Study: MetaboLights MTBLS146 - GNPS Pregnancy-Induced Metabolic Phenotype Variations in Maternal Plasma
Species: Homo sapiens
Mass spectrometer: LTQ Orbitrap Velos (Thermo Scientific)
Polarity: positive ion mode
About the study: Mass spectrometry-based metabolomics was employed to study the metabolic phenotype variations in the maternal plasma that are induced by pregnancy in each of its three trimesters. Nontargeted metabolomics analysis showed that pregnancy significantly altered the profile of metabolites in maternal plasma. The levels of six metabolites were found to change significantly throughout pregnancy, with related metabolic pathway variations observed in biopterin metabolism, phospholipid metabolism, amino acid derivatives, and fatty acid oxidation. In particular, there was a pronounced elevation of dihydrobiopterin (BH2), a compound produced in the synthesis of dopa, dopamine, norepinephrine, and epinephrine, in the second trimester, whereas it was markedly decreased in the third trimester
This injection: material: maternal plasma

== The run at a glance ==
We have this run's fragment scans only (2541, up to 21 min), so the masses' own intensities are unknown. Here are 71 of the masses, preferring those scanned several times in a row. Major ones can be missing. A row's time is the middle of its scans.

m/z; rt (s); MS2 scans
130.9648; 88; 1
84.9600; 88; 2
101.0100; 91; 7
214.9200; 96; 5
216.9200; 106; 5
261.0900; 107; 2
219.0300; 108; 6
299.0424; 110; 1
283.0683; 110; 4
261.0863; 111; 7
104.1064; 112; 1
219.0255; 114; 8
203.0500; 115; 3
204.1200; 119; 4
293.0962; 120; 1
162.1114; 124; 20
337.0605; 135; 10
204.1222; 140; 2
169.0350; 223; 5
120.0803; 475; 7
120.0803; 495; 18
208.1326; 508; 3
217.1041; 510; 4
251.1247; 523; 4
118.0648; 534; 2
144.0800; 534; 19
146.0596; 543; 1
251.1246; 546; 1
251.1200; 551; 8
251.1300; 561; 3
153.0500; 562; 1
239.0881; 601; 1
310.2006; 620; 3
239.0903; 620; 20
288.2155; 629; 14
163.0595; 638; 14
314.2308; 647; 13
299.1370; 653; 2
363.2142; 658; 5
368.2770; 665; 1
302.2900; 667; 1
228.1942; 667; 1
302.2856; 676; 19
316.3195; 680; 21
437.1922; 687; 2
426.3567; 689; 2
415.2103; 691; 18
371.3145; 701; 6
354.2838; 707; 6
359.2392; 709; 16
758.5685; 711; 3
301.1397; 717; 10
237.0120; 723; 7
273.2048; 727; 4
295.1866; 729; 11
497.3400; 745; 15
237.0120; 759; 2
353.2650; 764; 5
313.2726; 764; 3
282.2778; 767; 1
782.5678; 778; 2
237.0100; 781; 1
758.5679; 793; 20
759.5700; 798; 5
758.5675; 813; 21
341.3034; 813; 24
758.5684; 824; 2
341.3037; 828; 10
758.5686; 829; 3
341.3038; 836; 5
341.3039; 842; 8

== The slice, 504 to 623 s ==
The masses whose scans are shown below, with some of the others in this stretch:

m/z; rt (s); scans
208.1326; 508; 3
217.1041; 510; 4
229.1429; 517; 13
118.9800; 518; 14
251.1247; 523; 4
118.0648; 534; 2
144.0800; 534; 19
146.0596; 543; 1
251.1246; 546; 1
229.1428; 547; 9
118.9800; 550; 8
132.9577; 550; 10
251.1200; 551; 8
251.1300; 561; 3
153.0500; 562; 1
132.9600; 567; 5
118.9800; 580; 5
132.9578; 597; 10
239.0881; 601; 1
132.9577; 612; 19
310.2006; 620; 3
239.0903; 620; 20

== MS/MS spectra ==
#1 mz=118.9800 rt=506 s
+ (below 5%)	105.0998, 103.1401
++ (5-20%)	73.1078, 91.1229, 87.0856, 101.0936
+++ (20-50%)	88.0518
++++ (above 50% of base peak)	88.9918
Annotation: Reads as inorganic or metal-containing ion. This scan alone may not settle the call.

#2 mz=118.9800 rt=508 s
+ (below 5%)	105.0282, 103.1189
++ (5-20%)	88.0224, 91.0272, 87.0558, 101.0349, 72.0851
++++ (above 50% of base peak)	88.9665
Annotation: Reads as inorganic or metal-containing ion. This scan alone may not settle the call.

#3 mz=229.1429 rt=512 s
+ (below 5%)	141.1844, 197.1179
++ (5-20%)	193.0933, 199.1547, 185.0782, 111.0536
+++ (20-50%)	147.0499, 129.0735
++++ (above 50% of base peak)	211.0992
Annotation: Ion formula probably C12H21O4+. This scan alone may not settle the call. Some main peaks are unassigned, so the spectrum may be mixed.

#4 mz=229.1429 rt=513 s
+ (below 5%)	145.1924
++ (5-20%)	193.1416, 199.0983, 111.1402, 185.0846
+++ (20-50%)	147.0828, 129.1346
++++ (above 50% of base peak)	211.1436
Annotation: Ion formula probably C12H21O4+. This scan alone may not settle the call. Some main peaks are unassigned, so the spectrum may be mixed.

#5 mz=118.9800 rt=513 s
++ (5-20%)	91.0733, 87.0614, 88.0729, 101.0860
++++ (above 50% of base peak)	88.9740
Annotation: Reads as inorganic or metal-containing ion. This scan alone may not settle the call.

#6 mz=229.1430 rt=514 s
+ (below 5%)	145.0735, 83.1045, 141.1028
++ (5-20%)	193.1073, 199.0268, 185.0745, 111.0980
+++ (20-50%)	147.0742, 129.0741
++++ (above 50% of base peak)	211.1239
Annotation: Ion formula probably C12H21O4+. This scan alone may not settle the call. Some main peaks are unassigned, so the spectrum may be mixed.

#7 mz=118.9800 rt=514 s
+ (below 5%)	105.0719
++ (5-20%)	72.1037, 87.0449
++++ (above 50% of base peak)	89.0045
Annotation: Reads as inorganic or metal-containing ion. This scan alone may not settle the call.

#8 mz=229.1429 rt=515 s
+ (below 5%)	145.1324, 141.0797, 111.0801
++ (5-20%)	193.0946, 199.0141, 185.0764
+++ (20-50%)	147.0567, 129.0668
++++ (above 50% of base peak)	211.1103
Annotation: The ion is C12H21O4+. This scan alone may not settle the call. Some main peaks are unassigned, so the spectrum may be mixed.

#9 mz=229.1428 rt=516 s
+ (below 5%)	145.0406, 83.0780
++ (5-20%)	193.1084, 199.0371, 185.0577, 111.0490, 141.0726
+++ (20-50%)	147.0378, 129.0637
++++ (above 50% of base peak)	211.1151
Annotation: Ion formula probably C12H21O4+. This scan alone may not settle the call. Some main peaks are unassigned, so the spectrum may be mixed.

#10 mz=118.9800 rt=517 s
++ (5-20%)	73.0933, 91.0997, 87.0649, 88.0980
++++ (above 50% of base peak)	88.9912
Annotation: Reads as inorganic or metal-containing ion. This scan alone may not settle the call.

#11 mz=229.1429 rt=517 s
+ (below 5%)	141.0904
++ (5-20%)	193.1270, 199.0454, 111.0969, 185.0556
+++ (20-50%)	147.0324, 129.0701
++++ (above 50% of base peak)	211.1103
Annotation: Ion formula probably C12H21O4+. This scan alone may not settle the call. Some main peaks are unassigned, so the spectrum may be mixed.

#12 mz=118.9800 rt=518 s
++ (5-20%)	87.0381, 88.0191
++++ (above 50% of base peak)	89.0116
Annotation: Reads as inorganic or metal-containing ion. This scan alone may not settle the call.

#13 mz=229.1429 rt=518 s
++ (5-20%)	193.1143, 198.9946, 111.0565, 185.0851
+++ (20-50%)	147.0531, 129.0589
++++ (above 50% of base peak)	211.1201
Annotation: The ion is C12H21O4+. This scan alone may not settle the call. Some main peaks are unassigned, so the spectrum may be mixed.

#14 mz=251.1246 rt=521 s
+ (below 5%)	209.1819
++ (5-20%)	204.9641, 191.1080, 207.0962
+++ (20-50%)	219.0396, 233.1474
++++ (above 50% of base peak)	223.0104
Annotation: The ion is C12H20NaO4+. This ion alone may not settle the call. Some main peaks are unassigned, so the spectrum may be mixed.

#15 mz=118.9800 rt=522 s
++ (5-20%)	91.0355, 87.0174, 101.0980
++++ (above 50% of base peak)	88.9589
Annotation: Reads as inorganic or metal-containing ion. This scan alone may not settle the call.

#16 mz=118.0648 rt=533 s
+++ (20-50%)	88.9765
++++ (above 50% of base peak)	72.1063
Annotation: Ion formula probably C8H8N+. This scan alone may not settle the call. Some main peaks are unassigned, so the spectrum may be mixed.

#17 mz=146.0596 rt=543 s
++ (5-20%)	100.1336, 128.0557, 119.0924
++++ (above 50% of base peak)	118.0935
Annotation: Ion formula probably C9H8NO+. This scan alone may not settle the call. Some main peaks are unassigned, so the spectrum may be mixed.

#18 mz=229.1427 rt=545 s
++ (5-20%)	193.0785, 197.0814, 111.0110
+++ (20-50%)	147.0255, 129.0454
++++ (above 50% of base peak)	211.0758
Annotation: Ion formula probably C12H21O4+. This scan alone may not settle the call. Some main peaks are unassigned, so the spectrum may be mixed.

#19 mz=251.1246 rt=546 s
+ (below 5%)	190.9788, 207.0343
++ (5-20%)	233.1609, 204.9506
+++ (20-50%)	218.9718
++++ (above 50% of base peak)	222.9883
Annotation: Ion formula probably C12H20NaO4+. This ion alone may not settle the call. Some main peaks are unassigned, so the spectrum may be mixed.

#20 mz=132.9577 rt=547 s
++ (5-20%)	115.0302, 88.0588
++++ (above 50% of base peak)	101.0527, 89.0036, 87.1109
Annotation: Reads as inorganic or metal-containing ion. This scan alone may not settle the call.

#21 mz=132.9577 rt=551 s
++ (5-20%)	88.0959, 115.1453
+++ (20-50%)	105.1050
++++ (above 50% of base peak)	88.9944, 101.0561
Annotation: Reads as inorganic or metal-containing ion. This scan alone may not settle the call.

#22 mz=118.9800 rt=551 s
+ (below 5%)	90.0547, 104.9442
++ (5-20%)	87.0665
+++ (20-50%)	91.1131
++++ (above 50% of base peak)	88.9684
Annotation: Reads as inorganic or metal-containing ion. This scan alone may not settle the call.

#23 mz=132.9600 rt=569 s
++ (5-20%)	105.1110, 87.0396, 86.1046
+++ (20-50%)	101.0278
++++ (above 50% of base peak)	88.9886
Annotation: Reads as inorganic or metal-containing ion. This scan alone may not settle the call.

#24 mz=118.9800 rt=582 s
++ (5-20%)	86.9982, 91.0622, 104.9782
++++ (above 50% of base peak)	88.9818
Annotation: Reads as inorganic or metal-containing ion. This scan alone may not settle the call.

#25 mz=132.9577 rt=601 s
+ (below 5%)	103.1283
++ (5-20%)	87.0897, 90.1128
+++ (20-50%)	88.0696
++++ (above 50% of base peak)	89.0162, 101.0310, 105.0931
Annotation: Reads as inorganic or metal-containing ion. This scan alone may not settle the call.

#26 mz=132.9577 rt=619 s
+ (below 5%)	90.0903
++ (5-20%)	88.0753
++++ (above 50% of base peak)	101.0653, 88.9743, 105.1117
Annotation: Reads as inorganic or metal-containing ion. This scan alone may not settle the call.

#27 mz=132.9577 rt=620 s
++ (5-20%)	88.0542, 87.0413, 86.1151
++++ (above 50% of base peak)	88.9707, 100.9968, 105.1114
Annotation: Reads as inorganic or metal-containing ion. This scan alone may not settle the call.

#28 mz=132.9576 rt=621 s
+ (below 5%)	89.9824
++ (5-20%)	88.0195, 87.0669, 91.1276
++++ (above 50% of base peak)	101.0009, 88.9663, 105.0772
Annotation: Reads as inorganic or metal-containing ion. This scan alone may not settle the call.

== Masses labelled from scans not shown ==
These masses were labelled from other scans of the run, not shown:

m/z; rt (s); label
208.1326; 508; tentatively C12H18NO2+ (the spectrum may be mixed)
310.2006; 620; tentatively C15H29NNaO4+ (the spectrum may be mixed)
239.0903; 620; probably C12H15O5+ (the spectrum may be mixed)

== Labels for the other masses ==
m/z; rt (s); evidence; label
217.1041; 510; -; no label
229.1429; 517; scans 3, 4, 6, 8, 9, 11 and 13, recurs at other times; tentatively C12H21O4+ (the spectrum may be mixed) (perhaps background, or a peak's tail)
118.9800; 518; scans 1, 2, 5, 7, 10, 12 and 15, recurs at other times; probably an inorganic or metal-containing ion (perhaps background, or a peak's tail)
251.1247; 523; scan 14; probably C12H20NaO4+ (the spectrum may be mixed)
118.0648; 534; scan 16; tentatively C8H8N+ (the spectrum may be mixed)
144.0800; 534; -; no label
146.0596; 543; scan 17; tentatively C9H8NO+ (the spectrum may be mixed)
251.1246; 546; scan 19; tentatively C12H20NaO4+ (the spectrum may be mixed)
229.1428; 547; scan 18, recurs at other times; tentatively C12H21O4+ (the spectrum may be mixed) (perhaps background, or a peak's tail)
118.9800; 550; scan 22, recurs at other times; probably an inorganic or metal-containing ion (perhaps background, or a peak's tail)
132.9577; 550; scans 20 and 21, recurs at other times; probably an inorganic or metal-containing ion (perhaps background, or a peak's tail)
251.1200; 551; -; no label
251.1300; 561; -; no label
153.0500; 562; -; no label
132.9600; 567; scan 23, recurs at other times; probably an inorganic or metal-containing ion (perhaps background, or a peak's tail)
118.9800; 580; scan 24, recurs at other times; probably an inorganic or metal-containing ion (perhaps background, or a peak's tail)
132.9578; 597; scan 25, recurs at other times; probably an inorganic or metal-containing ion (perhaps background, or a peak's tail)
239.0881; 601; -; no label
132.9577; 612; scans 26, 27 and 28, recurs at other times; probably an inorganic or metal-containing ion (perhaps background, or a peak's tail)